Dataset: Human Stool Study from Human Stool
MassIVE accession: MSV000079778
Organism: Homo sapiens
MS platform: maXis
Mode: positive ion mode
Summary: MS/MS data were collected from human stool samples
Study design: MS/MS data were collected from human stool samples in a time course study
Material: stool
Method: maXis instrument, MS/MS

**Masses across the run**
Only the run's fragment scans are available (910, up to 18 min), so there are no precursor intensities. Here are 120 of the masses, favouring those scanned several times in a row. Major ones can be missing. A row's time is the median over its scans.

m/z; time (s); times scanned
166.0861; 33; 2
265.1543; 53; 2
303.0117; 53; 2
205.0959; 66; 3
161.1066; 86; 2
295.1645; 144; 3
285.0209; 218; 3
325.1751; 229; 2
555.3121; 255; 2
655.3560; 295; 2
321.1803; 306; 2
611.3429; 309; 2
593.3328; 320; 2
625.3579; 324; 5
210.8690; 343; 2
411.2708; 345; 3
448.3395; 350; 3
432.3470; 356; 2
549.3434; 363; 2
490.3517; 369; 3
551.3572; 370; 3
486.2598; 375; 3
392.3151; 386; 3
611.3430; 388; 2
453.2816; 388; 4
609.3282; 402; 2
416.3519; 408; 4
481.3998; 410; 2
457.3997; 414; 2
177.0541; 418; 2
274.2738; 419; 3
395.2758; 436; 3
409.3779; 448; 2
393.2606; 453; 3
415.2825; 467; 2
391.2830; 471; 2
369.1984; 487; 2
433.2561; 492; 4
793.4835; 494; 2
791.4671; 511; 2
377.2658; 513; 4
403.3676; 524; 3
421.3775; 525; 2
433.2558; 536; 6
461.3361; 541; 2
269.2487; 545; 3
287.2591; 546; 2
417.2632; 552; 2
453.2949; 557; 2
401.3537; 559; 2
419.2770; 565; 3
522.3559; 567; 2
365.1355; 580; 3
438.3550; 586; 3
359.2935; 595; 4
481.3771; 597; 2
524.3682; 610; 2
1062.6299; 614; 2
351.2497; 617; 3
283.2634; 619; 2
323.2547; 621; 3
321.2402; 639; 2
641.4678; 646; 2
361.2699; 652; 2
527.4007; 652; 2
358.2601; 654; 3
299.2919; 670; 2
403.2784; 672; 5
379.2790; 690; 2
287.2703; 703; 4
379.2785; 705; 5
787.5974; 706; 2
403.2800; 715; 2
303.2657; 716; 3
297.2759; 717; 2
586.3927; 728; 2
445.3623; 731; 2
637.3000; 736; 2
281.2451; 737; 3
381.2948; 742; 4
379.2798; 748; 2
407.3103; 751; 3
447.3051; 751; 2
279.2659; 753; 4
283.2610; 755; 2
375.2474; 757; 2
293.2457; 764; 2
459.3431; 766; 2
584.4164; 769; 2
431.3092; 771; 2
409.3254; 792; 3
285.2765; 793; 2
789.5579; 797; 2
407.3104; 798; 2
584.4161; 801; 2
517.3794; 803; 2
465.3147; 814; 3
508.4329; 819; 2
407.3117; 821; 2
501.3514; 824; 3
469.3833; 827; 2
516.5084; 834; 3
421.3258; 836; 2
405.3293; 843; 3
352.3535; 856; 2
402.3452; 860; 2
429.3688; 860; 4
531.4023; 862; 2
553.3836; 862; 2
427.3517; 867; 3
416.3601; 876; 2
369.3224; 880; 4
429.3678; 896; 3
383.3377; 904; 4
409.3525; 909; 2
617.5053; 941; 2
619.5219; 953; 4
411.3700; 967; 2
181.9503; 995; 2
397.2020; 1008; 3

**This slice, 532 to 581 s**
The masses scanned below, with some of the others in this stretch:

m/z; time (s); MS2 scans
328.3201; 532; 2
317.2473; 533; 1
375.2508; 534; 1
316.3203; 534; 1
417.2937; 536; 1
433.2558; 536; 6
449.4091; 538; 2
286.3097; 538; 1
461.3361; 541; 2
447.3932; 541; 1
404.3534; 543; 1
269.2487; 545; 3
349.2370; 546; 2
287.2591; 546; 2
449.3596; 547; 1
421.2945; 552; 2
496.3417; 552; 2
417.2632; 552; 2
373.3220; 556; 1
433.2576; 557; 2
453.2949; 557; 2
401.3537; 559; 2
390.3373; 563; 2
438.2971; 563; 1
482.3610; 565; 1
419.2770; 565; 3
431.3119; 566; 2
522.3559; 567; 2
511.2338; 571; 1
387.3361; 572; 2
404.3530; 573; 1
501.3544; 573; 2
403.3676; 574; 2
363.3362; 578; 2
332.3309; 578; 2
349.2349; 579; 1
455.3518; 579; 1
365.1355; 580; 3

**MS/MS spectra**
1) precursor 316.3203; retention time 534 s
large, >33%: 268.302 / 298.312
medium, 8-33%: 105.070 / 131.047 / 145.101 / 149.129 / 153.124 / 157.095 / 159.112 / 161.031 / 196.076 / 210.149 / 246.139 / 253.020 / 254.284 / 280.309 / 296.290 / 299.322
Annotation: Tentative composition C19H42NO2+. Some main peaks are unassigned, so the spectrum may be mixed.

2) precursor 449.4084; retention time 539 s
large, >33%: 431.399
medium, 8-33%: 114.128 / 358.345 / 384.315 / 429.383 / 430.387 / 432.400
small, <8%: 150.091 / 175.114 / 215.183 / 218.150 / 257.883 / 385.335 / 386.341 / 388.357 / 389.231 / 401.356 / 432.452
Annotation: Best formula C28H52N2O2 as [M+H]+; not identified further.
Fragment ions: m/z 114.128 C7H16N+; m/z 150.091 C9H12NO+; m/z 358.345 C25H44N+ loss of C3H9NO2; m/z 386.341 C26H44NO+; m/z 388.357 C26H46NO+ loss of C2H7NO; m/z 431.399 C28H51N2O+ loss of H2O

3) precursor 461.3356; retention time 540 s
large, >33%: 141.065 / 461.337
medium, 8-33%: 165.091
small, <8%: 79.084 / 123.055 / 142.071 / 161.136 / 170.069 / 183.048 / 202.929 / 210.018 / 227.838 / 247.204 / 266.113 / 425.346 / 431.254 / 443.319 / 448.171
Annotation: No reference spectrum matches. Formula candidates: C27H45N2O4+, score 0.12.

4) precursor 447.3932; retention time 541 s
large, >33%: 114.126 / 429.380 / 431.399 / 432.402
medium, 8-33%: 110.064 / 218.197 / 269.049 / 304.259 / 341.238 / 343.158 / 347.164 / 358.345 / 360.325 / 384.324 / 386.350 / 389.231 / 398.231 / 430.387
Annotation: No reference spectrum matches. Formula candidates: C28H51N2O2+, score 0.89. Top candidate: [M+H]+ of C28H50N2O2. Under C28H51N2O2+: fragment formulas: 429.380 C28H49N2O+, 384.324 C26H42NO+, 360.325 C24H42NO+, 358.345 C25H44N+, 304.259 C20H34NO+, 114.126 C7H16N+. Mass differences fit H2O to 429.380.

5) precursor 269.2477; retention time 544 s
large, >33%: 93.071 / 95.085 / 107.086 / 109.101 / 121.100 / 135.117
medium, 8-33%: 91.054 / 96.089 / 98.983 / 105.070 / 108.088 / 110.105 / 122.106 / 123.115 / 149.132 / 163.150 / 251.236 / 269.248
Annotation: The ion is C17H33O2+.
Fragment ions: m/z 91.054 C7H7+; m/z 93.071 C7H9+; m/z 95.085 C7H11+ loss of C10H22O2; m/z 105.070 C8H9+; m/z 107.086 C8H11+; m/z 109.101 C8H13+ loss of C9H20O2; m/z 121.100 C9H13+; m/z 123.115 C9H15+ loss of C8H18O2; m/z 135.117 C10H15+; m/z 251.236 C17H31O+ loss of H2O; m/z 269.248 precursor

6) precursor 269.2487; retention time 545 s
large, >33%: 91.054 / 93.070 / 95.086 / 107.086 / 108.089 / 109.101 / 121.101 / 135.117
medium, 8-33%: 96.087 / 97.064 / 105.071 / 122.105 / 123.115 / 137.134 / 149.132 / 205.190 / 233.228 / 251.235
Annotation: The ion is C17H33O2+.
Fragment ions: m/z 91.054 C7H7+; m/z 93.070 C7H9+; m/z 95.086 C7H11+ loss of C10H22O2; m/z 97.064 C6H9O+ loss of C11H24O; m/z 105.071 C8H9+; m/z 107.086 C8H11+; m/z 109.101 C8H13+ loss of C9H20O2; m/z 121.101 C9H13+; m/z 123.115 C9H15+ loss of C8H18O2; m/z 135.117 C10H15+; m/z 137.134 C10H17+ loss of C7H16O2; m/z 233.228 C17H29+ loss of 2 H2O; m/z 251.235 C17H31O+ loss of H2O

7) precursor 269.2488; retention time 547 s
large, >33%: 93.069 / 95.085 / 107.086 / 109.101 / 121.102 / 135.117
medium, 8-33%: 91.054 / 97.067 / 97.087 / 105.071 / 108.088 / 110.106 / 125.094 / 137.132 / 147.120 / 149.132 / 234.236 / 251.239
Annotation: The ion is C17H33O2+.
Fragment ions: m/z 91.054 C7H7+; m/z 93.069 C7H9+; m/z 95.085 C7H11+ loss of C10H22O2; m/z 105.071 C8H9+; m/z 107.086 C8H11+; m/z 109.101 C8H13+ loss of C9H20O2; m/z 121.102 C9H13+; m/z 125.094 C8H13O+ loss of C9H20O; m/z 135.117 C10H15+; m/z 137.132 C10H17+ loss of C7H16O2

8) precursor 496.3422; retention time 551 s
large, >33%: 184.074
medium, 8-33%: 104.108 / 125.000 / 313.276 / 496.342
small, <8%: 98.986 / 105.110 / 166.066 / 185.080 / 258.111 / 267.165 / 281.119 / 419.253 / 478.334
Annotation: The ion is C24H51NO7P+. Class: Glycerophospholipids.
Fragment ions: m/z 104.108 C5H14NO+; m/z 125.000 C2H6O4P+; m/z 166.066 C12H8N+; m/z 496.342 precursor

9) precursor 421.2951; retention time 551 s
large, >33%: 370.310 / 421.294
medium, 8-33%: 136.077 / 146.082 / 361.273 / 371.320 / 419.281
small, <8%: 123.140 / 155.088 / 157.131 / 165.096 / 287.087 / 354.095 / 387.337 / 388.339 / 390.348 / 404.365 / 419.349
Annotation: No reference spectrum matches. Formula: undetermined. Mass differences fit C2H4O2 to 361.273.

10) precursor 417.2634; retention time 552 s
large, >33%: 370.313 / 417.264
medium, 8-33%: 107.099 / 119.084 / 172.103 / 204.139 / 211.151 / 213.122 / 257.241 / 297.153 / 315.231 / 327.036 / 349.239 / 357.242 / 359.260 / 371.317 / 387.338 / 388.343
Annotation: Tentative composition C23H38NaO5+. A better scan would help confirm this.

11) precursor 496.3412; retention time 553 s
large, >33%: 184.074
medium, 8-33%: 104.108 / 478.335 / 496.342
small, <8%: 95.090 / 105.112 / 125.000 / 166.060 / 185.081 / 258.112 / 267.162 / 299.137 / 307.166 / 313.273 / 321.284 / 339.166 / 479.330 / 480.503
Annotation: The ion is C24H51NO7P+. Class: Glycerophospholipids.
Fragment ions: m/z 104.108 C5H14NO+; m/z 125.000 C2H6O4P+; m/z 185.081 C9H13O4+; m/z 307.166 C14H28O5P+ loss of C10H23NO2; m/z 313.273 C19H37O3+ loss of C5H14NO4P; m/z 496.342 precursor

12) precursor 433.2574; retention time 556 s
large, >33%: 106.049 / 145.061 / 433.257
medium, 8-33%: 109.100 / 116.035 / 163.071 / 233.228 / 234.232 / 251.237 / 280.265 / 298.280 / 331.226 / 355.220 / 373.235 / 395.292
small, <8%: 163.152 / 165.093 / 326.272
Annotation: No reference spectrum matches. Formula: undetermined. Mass differences fit C2H4O2 to 373.235. Low-mass fragments fit 106.049 C3H8NO3+.

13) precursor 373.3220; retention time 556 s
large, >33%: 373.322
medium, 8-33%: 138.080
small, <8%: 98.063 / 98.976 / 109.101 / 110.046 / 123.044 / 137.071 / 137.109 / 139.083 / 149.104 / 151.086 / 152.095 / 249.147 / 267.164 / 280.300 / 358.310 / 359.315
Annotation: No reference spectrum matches. Formula candidates: C24H41N2O+, score 0.10. Low-mass fragments fit 109.101 C8H13+.

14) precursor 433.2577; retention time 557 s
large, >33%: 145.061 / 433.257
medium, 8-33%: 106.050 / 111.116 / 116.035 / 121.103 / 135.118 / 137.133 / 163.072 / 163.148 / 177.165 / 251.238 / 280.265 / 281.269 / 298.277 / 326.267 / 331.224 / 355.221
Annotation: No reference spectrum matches. Formula: undetermined. Low-mass fragments fit 137.133 C10H17+, 135.118 C10H15+, 111.116 C8H15+.

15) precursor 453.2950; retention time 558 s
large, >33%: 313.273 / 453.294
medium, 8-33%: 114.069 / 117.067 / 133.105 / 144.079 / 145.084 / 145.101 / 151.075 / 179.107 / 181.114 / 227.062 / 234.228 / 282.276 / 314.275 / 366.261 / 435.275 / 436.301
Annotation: Tentative composition C27H42NaO4+. This ion alone may not settle the call.

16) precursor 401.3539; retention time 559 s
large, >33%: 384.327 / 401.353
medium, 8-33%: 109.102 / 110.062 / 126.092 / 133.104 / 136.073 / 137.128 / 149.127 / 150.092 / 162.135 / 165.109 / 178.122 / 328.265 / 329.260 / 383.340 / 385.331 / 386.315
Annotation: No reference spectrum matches. Formula candidates: C26H45N2O+, score 0.63. Top candidate: [M+H]+ of C26H44N2O. Under C26H45N2O+: fragments: 384.327 C26H42NO+, 383.340 C26H43N2+, 329.260 C21H33N2O+, 328.265 C22H34NO+, 178.122 C11H16NO+, 150.092 C9H12NO+, 126.092 C7H12NO+, 109.102 C8H13+. Mass differences fit NH3 to 384.327, H2O to 383.340.

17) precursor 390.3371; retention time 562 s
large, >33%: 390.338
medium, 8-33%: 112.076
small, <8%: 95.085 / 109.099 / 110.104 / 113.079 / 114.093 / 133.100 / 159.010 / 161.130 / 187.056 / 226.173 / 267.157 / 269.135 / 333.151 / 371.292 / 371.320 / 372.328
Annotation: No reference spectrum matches. Formula candidates: C25H44NO2+, score 0.70. Top candidate: [M+H]+ of C25H43NO2. Under C25H44NO2+: fragments: 372.328 C25H42NO+, 161.130 C12H17+, 133.100 C10H13+, 112.076 C6H10NO+, 95.085 C7H11+. Mass differences fit H2O to 372.328.

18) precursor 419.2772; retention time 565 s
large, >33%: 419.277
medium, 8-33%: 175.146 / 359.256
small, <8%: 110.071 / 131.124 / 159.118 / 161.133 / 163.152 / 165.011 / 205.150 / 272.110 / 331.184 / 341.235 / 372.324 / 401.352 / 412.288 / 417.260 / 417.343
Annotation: Tentative composition C25H39O5+. A better scan would help confirm this.

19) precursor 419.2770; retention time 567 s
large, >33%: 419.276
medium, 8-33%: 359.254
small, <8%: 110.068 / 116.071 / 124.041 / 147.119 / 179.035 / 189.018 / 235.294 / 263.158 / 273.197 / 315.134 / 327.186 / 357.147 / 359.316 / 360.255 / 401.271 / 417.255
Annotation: Tentative composition C25H39O5+. A better scan would help confirm this.

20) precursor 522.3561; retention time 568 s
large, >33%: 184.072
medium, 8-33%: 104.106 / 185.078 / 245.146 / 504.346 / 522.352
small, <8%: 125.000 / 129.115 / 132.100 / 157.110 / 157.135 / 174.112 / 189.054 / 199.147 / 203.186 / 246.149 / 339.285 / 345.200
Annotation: Fragments are those of a lysophosphatidylcholine. Mass fits LPC 18:1, C26H52NO7P, as [M+H]+. The chain is known only by its carbons and double bonds.
Fragment ions: m/z 104.106 C5H14NO+; m/z 125.000 C2H6O4P+; m/z 132.100 C6H14NO2+; m/z 174.112 C8H16NO3+; m/z 184.072 C5H15NO4P+; m/z 189.054 C11H9O3+; m/z 199.147 C15H19+; m/z 339.285 C21H39O3+ loss of C5H14NO4P; m/z 345.200 C14H34O7P+ loss of C12H19N; m/z 504.346 C26H51NO6P+ loss of H2O; m/z 522.352 precursor

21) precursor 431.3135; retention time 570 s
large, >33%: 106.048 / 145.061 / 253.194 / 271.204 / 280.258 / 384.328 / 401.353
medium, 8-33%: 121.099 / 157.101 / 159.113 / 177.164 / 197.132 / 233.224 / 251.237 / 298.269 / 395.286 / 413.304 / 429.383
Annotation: Tentative composition C27H43O4+. Some main peaks are unassigned, so the spectrum may be mixed.

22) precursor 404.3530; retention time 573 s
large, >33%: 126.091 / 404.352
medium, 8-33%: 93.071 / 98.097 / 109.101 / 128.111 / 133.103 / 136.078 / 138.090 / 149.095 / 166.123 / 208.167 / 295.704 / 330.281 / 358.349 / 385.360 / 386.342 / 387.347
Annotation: Formula only (level 4): C26H45NO2, [M+H]+.
Fragment ions: m/z 98.097 C6H12N+; m/z 109.101 C8H13+; m/z 126.091 C7H12NO+; m/z 138.090 C8H12NO+; m/z 149.095 C10H13O+; m/z 166.123 C10H16NO+; m/z 208.167 C13H22NO+ loss of C13H24O; m/z 330.281 C22H36NO+ loss of C4H10O; m/z 358.349 C25H44N+ loss of CH2O2; m/z 386.342 C26H44NO+ loss of H2O; m/z 404.352 precursor

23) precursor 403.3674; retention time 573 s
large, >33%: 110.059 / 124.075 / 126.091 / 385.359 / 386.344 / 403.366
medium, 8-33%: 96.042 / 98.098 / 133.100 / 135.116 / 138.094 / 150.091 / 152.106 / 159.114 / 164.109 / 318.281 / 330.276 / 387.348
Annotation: Tentative composition C26H47N2O+.
Fragment ions: m/z 98.098 C6H12N+; m/z 110.059 C6H8NO+; m/z 124.075 C7H10NO+; m/z 126.091 C7H12NO+; m/z 133.100 C10H13+; m/z 135.116 C10H15+; m/z 150.091 C9H12NO+; m/z 152.106 C9H14NO+; m/z 318.281 C21H36NO+ loss of C5H11N; m/z 330.276 C22H36NO+ loss of C4H11N; m/z 385.359 C26H45N2+ loss of H2O; m/z 386.344 C26H44NO+ loss of NH3; m/z 403.366 precursor
Candidates for C26H46N2O [M+H]+, with the chance of each: Cyclovirobuxine D, CNC(C)C1C(O)CC2(C)C3CCC4C(C)(C)C(NC)CCC45CC35CCC12C 0.23; none of these 0.77

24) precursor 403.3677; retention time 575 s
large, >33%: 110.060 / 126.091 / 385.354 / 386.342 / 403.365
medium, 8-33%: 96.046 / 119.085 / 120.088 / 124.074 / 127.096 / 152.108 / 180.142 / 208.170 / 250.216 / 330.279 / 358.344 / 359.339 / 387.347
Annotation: Tentative composition C26H47N2O+.
Fragment ions: m/z 110.060 C6H8NO+; m/z 119.085 C9H11+; m/z 124.074 C7H10NO+; m/z 126.091 C7H12NO+; m/z 152.108 C9H14NO+; m/z 208.170 C13H22NO+ loss of C13H25N; m/z 250.216 C16H28NO+ loss of C10H19N; m/z 330.279 C22H36NO+ loss of C4H11N; m/z 358.344 C25H44N+ loss of CH3NO; m/z 359.339 C24H43N2+ loss of C2H4O; m/z 385.354 C26H45N2+ loss of H2O; m/z 386.342 C26H44NO+ loss of NH3; m/z 403.365 precursor
Candidates for C26H46N2O [M+H]+, with the chance of each: Cyclovirobuxine D, CNC(C)C1C(O)CC2(C)C3CCC4C(C)(C)C(NC)CCC45CC35CCC12C 0.22; none of these 0.78

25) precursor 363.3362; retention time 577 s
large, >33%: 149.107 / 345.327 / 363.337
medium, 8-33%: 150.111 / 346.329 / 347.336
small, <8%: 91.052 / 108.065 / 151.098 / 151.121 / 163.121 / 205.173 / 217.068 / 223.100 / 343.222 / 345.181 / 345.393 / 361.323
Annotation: Likely formula C23H42N2O ([M+H]+, ion C23H43N2O+). A better scan would help confirm this.
Fragment ions: m/z 149.107 C9H13N2+; m/z 151.121 C9H15N2+; m/z 163.121 C10H15N2+; m/z 345.327 C23H41N2+ loss of H2O; m/z 363.337 precursor

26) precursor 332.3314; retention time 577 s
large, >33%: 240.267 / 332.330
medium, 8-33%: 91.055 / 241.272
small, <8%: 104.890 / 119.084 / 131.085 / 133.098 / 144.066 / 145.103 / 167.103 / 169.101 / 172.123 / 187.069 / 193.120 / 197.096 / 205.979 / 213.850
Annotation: Tentatively Benzyl-dimethyl-tetradecylammonium, CCCCCCCCCCCCCC[N+](C)(C)Cc1ccccc1 or a related isomer (C23H42N, [M]+). Class: Benzene and substituted derivatives.
Fragment ions: m/z 91.055 C7H7+; m/z 119.084 C9H11+; m/z 131.085 C10H11+; m/z 240.267 C16H34N+ loss of C7H8; m/z 332.330 precursor

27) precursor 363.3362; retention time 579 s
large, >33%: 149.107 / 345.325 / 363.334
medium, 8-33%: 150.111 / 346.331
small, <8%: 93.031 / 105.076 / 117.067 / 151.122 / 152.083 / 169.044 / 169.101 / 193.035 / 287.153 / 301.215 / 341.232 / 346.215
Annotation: Likely formula C23H42N2O ([M+H]+, ion C23H43N2O+).
Fragment ions: m/z 149.107 C9H13N2+; m/z 345.325 C23H41N2+ loss of H2O; m/z 363.334 precursor

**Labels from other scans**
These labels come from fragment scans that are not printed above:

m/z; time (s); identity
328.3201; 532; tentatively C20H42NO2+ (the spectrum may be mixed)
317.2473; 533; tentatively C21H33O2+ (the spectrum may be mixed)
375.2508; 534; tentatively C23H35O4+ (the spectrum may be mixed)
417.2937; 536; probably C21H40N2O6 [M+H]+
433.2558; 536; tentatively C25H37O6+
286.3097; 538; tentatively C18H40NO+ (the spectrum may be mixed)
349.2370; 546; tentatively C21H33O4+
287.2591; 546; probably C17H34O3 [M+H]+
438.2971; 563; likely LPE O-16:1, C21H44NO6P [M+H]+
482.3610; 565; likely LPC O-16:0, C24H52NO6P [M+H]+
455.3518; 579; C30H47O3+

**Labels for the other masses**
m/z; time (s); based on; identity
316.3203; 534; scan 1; tentatively C19H42NO2+ (the spectrum may be mixed)
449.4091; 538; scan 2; probably C28H52N2O2 [M+H]+
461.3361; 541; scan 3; unknown
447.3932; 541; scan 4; unknown
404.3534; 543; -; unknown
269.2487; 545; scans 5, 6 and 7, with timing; probably [M+H-H2O]+ of the molecule that gives 287.2591 (C17H34O3)
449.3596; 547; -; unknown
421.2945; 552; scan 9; unknown
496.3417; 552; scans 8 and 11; C24H51NO7P+
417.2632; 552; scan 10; tentatively C23H38NaO5+
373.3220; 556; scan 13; unknown
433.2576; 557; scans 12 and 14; unknown
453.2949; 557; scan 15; tentatively C27H42NaO4+
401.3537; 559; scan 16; unknown
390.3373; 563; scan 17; unknown
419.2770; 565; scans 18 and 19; tentatively C25H39O5+
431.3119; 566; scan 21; tentatively C27H43O4+ (the spectrum may be mixed)
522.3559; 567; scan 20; LPC 18:1, C26H52NO7P [M+H]+
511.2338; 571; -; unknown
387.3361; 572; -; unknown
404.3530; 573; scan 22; probably C26H45NO2 [M+H]+
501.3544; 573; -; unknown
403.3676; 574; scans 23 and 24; tentatively C26H47N2O+
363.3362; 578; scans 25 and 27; probably C23H42N2O [M+H]+
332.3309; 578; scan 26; tentatively Benzyl-dimethyl-tetradecylammonium or an isomer, C23H42N [M]+, usually a lab contaminant
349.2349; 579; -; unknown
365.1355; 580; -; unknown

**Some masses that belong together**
- At 546 s, 2 masses probably come from one molecule, C17H34O3: 287.2591 [M+H]+ and 269.2487 [M+H-H2O]+.